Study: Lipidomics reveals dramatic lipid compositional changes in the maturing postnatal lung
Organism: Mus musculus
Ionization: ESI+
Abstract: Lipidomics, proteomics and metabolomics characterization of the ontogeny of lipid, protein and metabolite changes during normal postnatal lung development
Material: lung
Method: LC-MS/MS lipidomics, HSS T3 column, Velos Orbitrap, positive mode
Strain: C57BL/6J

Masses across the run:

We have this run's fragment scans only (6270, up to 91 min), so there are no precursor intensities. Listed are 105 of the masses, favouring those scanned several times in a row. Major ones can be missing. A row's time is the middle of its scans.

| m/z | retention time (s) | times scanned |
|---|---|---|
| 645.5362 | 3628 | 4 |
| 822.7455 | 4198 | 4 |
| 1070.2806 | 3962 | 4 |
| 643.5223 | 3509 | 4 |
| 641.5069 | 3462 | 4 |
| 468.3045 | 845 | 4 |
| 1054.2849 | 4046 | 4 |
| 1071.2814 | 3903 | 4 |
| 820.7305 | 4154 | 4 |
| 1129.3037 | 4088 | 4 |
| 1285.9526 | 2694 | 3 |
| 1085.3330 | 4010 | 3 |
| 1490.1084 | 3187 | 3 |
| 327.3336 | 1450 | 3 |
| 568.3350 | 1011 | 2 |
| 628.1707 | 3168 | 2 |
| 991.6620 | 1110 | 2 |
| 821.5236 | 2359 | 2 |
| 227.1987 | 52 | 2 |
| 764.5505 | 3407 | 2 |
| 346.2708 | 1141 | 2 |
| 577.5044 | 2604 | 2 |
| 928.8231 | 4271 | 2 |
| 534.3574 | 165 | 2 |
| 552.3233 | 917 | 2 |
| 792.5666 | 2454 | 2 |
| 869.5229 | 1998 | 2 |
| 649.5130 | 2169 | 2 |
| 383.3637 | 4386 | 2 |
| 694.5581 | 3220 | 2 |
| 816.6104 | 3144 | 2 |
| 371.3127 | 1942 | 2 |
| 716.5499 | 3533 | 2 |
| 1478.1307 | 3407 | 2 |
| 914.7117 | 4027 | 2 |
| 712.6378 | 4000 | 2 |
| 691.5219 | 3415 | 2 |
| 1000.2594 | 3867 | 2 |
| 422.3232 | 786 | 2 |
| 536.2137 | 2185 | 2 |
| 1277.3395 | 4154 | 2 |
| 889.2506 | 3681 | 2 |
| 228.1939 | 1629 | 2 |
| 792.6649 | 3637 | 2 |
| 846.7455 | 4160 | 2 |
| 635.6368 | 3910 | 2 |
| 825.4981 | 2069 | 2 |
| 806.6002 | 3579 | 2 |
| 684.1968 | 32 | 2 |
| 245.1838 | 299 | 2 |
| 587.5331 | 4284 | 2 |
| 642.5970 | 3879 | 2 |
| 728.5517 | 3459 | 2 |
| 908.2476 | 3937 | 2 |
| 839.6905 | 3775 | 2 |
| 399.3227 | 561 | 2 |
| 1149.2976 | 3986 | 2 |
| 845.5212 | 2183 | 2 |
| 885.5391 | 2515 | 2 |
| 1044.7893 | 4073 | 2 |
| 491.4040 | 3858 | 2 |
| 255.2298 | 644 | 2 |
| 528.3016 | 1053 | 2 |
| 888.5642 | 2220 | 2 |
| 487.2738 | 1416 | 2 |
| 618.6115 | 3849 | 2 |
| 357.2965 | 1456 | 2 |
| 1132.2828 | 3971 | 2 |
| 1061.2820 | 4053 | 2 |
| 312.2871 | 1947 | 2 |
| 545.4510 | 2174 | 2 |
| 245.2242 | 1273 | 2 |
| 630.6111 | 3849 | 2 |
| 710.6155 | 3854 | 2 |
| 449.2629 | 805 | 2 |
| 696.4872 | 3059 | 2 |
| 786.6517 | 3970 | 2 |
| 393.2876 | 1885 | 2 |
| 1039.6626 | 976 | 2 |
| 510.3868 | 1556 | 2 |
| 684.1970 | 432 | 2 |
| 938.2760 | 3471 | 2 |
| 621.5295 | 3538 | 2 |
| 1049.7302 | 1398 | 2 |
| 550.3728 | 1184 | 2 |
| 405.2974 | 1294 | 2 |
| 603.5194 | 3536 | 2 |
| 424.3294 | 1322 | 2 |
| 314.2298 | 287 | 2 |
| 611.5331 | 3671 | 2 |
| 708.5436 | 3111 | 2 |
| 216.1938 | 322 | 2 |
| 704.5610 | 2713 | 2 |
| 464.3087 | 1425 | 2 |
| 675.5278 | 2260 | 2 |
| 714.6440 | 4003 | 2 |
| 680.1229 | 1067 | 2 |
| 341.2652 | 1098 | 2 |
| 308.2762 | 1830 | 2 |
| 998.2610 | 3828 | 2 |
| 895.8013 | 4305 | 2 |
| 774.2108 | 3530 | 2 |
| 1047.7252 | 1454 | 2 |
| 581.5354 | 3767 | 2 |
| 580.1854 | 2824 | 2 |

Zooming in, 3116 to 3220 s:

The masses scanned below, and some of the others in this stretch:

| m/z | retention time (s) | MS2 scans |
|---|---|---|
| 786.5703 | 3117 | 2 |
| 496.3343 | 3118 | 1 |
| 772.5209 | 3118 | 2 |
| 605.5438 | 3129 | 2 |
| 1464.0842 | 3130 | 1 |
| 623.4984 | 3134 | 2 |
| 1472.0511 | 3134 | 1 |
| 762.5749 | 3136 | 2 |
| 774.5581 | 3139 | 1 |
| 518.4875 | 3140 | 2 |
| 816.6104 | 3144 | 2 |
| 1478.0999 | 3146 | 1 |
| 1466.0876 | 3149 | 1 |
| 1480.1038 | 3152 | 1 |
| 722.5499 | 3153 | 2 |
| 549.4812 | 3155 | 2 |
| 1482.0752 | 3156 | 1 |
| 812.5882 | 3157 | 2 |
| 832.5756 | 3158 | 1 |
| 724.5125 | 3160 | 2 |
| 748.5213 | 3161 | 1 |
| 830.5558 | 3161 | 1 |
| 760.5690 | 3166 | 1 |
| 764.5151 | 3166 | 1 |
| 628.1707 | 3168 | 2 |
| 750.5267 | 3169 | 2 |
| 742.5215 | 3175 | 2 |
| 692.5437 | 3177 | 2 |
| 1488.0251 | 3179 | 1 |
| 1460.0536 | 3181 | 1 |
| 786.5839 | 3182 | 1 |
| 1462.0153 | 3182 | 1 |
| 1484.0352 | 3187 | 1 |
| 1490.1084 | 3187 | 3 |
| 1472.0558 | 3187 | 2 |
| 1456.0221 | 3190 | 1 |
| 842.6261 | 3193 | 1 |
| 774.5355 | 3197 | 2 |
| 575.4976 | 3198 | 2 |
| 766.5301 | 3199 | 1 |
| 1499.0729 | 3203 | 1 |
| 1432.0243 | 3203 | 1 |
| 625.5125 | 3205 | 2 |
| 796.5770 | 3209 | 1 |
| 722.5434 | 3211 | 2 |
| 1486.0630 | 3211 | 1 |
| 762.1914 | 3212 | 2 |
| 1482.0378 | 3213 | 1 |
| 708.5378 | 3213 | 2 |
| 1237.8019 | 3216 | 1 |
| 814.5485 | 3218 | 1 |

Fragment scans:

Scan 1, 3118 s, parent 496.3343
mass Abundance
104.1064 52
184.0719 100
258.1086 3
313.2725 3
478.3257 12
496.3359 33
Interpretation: Lipid: LPC 16:0 (C24H50NO7P, [M+H]+).
Fragment ions:
- 104.1064 C5H14NO+
- 184.0719 C5H15NO4P+
- 478.3257 C24H49NO6P+
- 496.3359 precursor

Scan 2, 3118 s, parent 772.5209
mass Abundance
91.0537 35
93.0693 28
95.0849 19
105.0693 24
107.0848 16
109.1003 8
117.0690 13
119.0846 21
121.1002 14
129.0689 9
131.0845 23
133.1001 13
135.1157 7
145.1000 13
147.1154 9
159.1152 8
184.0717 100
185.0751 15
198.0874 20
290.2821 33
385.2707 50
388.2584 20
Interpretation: Composition C45H75NO7P+; not identified further. Class: Glycerophospholipids.
Fragment ions:
- 91.0537 C7H7+
- 93.0693 C7H9+
- 95.0849 C7H11+
- 105.0693 C8H9+
- 107.0848 C8H11+
- 109.1003 C8H13+
- 117.0690 C9H9+
- 119.0846 C9H11+
- 121.1002 C9H13+
- 129.0689 C10H9+
- 131.0845 C10H11+
- 133.1001 C10H13+
- 135.1157 C10H15+
- 145.1000 C11H13+
- 147.1154 C11H15+
- 159.1152 C12H15+
- 184.0717 C5H15NO4P+
- 198.0874 C6H17NO4P+
- 290.2821 C20H36N+
- 385.2707 C25H37O3+
- 388.2584 C20H39NO4P+

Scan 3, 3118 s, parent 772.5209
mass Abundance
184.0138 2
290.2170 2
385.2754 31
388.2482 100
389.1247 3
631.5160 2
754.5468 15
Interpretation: Composition C45H75NO7P+; not identified further. A better scan would help confirm this.

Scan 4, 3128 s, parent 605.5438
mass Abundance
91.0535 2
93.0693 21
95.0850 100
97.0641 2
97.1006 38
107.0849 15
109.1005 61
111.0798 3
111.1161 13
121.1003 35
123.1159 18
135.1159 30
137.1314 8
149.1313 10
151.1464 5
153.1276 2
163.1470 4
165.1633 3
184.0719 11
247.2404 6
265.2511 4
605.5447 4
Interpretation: C39H73O4+; most likely C39H74O5 as [M+H-H2O]+. No structure assigned. Class: Glycerolipids.
Fragment ions:
- 93.0693 C7H9+
- 95.0850 C7H11+
- 97.1006 C7H13+
- 107.0849 C8H11+
- 109.1005 C8H13+
- 111.1161 C8H15+
- 121.1003 C9H13+
- 123.1159 C9H15+
- 135.1159 C10H15+
- 137.1314 C10H17+
- 149.1313 C11H17+
- 151.1464 C11H19+
- 247.2404 C18H31+
- 265.2511 C18H33O+
- 605.5447 precursor

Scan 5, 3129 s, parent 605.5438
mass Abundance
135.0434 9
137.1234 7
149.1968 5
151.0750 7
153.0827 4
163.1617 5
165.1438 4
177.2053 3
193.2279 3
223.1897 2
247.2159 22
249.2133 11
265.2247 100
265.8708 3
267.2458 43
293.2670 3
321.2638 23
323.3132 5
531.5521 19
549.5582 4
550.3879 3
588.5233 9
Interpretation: Ion formula probably C39H73O4+.

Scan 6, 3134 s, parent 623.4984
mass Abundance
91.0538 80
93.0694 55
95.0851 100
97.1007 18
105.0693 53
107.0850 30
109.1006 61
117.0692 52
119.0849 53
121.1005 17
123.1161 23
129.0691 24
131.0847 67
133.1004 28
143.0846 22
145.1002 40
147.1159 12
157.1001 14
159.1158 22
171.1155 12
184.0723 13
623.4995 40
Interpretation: C41H67O4+; most likely C41H68O5 as [M+H-H2O]+. No structure assigned. Class: Glycerolipids.
Fragment ions:
- 91.0538 C7H7+
- 93.0694 C7H9+
- 95.0851 C7H11+
- 97.1007 C7H13+
- 105.0693 C8H9+
- 107.0850 C8H11+
- 109.1006 C8H13+
- 117.0692 C9H9+
- 119.0849 C9H11+
- 121.1005 C9H13+
- 123.1161 C9H15+
- 129.0691 C10H9+
- 131.0847 C10H11+
- 133.1004 C10H13+
- 143.0846 C11H11+
- 145.1002 C11H13+
- 147.1159 C11H15+
- 157.1001 C12H13+
- 159.1158 C12H15+
- 171.1155 C13H15+
- 623.4995 precursor

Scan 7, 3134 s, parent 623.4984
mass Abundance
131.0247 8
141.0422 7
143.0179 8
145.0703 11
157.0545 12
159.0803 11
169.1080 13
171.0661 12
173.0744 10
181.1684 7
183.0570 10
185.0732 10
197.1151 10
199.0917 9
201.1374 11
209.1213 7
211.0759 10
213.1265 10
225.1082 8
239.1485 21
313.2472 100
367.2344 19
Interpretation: Composition C41H67O4+; not identified further. A better scan would help confirm this. Much of the strong signal is not assigned to this ion.

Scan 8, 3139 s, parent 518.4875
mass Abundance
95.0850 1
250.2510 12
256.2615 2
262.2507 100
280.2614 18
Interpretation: A weak lead: Cer 34:2;O2, C34H65NO3, [M+H-H2O]+.
Fragment ions:
- 250.2510 C17H32N+
- 262.2507 C18H32N+
- 280.2614 C18H34NO+

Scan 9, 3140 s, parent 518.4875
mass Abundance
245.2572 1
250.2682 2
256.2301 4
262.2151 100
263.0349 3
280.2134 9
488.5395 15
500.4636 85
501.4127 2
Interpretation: Composition C34H64NO2+; not identified further. A better scan would help confirm this.

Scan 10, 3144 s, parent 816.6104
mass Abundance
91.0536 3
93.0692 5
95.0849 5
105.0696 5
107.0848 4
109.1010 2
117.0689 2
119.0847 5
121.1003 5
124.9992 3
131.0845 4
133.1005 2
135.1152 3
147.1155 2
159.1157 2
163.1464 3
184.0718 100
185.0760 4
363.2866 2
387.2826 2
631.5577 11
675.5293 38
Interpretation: Fragments with one fitting formula: 105.0696 C8H9+, 95.0849 C7H11+. No confident formula. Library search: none.

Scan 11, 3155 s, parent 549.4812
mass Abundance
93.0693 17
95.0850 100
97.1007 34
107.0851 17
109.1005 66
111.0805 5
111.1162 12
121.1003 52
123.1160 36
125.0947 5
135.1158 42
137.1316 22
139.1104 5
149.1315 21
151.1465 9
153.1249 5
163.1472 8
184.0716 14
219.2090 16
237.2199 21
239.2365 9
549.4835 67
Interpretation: C35H65O4+; most likely C35H66O5 as [M+H-H2O]+. No structure assigned. Class: Glycerolipids.
Fragment ions:
- 93.0693 C7H9+
- 95.0850 C7H11+
- 97.1007 C7H13+
- 107.0851 C8H11+
- 109.1005 C8H13+
- 111.0805 C7H11O+
- 111.1162 C8H15+
- 121.1003 C9H13+
- 123.1160 C9H15+
- 125.0947 C8H13O+
- 135.1158 C10H15+
- 137.1316 C10H17+
- 139.1104 C9H15O+
- 149.1315 C11H17+
- 151.1465 C11H19+
- 163.1472 C12H19+
- 219.2090 C16H27+
- 237.2199 C16H29O+
- 549.4835 precursor

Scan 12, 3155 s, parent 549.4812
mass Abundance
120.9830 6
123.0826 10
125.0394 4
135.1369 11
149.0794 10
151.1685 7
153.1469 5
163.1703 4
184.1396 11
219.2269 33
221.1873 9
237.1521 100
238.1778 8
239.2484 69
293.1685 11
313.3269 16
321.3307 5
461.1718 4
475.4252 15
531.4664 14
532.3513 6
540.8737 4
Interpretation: Composition C35H65O4+; not identified further. A better scan would help confirm this.

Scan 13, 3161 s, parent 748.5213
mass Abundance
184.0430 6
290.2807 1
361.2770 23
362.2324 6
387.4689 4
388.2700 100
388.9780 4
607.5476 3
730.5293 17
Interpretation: Composition C43H75NO7P+; not identified further. Class: Glycerophospholipids. A better scan would help confirm this.

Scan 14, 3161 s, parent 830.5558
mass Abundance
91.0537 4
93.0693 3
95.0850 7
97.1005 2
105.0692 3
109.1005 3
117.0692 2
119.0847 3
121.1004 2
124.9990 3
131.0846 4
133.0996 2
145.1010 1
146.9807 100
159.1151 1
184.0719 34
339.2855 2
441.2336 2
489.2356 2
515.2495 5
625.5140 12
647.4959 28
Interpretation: C46H82NNaO8P+; most likely C46H82NO8P as [M+Na]+. No structure assigned. Class: Glycerophospholipids.
Fragment ions:
- 95.0850 C7H11+
- 146.9807 C2H5NaO4P+
- 515.2495 C27H41NaO6P+

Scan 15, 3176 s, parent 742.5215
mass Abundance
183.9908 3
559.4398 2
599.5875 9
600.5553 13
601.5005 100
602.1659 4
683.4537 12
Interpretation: Ion formula probably C41H75NO8P+. What was isolated is the M+2 isotope of that ion.

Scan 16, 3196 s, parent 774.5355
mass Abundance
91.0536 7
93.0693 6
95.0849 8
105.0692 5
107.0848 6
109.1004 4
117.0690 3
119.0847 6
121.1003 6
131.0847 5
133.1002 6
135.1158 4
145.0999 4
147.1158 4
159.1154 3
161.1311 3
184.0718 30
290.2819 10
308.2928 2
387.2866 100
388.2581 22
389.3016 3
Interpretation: Composition C45H77NO7P+; not identified further. Class: Glycerophospholipids.
Fragment ions:
- 91.0536 C7H7+
- 93.0693 C7H9+
- 95.0849 C7H11+
- 105.0692 C8H9+
- 107.0848 C8H11+
- 109.1004 C8H13+
- 119.0847 C9H11+
- 121.1003 C9H13+
- 131.0847 C10H11+
- 133.1002 C10H13+
- 135.1158 C10H15+
- 184.0718 C5H15NO4P+
- 290.2819 C20H36N+
- 387.2866 C25H39O3+
- 388.2581 C20H39NO4P+

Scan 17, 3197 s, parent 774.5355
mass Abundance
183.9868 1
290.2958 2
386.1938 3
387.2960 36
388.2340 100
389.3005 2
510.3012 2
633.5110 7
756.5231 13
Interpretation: Composition C45H77NO7P+; not identified further. Class: Glycerophospholipids. A better scan would help confirm this.

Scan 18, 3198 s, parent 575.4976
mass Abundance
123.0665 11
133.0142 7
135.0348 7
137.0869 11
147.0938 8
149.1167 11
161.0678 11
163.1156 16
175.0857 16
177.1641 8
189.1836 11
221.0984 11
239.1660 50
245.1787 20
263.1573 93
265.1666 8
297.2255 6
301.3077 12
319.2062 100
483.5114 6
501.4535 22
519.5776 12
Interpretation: Composition C37H67O4+; not identified further. A better scan would help confirm this. Much of the strong signal is not assigned to this ion.

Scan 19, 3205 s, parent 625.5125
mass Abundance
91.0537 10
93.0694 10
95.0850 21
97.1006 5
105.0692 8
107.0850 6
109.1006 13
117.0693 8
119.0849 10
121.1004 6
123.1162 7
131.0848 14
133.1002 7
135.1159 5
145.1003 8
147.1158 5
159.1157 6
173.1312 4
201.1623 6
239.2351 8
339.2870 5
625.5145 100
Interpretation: C41H69O4+; most likely C41H70O5 as [M+H-H2O]+. No structure assigned. Class: Glycerolipids.
Fragment ions:
- 91.0537 C7H7+
- 93.0694 C7H9+
- 95.0850 C7H11+
- 97.1006 C7H13+
- 105.0692 C8H9+
- 107.0850 C8H11+
- 109.1006 C8H13+
- 117.0693 C9H9+
- 119.0849 C9H11+
- 121.1004 C9H13+
- 123.1162 C9H15+
- 131.0848 C10H11+
- 133.1002 C10H13+
- 135.1159 C10H15+
- 145.1003 C11H13+
- 147.1158 C11H15+
- 159.1157 C12H15+
- 173.1312 C13H17+
- 201.1623 C15H21+
- 239.2351 C16H31O+
- 339.2870 C21H39O3+
- 625.5145 precursor

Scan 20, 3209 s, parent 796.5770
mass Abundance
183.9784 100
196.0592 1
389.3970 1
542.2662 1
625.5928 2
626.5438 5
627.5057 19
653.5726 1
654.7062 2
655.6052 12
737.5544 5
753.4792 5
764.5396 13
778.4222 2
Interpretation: Ion formula probably C45H83NO8P+. A better scan would help confirm this.
Fragment ions:
- 627.5057 C37H72O5P+

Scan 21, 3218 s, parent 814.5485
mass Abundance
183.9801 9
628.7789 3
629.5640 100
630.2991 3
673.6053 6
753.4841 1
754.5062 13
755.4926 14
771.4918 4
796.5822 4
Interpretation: Ion formula probably C44H81NO10P+. A better scan would help confirm this.

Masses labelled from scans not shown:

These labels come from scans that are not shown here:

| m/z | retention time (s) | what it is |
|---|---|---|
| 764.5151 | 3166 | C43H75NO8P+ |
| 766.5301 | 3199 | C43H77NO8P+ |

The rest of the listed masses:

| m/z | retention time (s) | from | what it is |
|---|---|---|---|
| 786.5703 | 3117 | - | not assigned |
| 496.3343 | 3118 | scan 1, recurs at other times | LPC 16:0, C24H50NO7P [M+H]+ (perhaps background, or a peak's tail) |
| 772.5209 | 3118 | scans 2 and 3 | C45H75NO7P+ |
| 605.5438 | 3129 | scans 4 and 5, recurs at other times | probably C39H74O5 [M+H-H2O]+ (perhaps background, or a peak's tail) |
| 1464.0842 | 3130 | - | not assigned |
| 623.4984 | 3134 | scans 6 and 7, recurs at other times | probably C41H68O5 [M+H-H2O]+ (perhaps background, or a peak's tail) |
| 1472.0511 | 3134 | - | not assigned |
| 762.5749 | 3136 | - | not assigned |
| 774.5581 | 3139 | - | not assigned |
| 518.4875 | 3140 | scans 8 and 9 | tentatively Cer 34:2;O2, C34H65NO3 [M+H-H2O]+ |
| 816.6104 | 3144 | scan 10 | not assigned |
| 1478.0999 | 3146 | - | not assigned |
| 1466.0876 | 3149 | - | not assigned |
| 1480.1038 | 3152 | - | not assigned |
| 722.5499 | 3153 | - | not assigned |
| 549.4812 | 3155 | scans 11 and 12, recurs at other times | probably C35H66O5 [M+H-H2O]+ (perhaps background, or a peak's tail) |
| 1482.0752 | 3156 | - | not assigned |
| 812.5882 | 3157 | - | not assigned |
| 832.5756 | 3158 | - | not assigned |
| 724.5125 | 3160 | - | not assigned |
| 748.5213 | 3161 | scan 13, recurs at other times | probably C43H75NO7P+ (perhaps background, or a peak's tail) |
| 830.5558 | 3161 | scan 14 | probably C46H82NO8P [M+Na]+ |
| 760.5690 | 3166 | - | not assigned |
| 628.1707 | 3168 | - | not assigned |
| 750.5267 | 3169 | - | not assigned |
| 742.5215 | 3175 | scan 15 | perhaps an isotope peak of C41H75NO8P+ |
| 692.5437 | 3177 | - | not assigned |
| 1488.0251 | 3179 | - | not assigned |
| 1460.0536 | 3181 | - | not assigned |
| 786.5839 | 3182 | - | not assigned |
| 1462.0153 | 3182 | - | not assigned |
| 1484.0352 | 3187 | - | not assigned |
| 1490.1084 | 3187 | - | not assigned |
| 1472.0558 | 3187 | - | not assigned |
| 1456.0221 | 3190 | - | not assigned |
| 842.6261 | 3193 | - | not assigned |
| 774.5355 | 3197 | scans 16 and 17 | C45H77NO7P+ |
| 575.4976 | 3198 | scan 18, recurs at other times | probably C37H67O4+ (the spectrum may be mixed) (perhaps background, or a peak's tail) |
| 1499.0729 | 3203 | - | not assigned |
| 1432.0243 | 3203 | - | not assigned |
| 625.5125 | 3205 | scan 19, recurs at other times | probably C41H70O5 [M+H-H2O]+ (perhaps background, or a peak's tail) |
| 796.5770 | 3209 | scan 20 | tentatively C45H83NO8P+ |
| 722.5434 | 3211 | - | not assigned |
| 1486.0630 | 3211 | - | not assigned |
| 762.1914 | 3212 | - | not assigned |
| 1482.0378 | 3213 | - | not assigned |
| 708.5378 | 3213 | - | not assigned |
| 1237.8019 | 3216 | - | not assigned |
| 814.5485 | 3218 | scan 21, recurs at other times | tentatively C44H81NO10P+ (perhaps background, or a peak's tail) |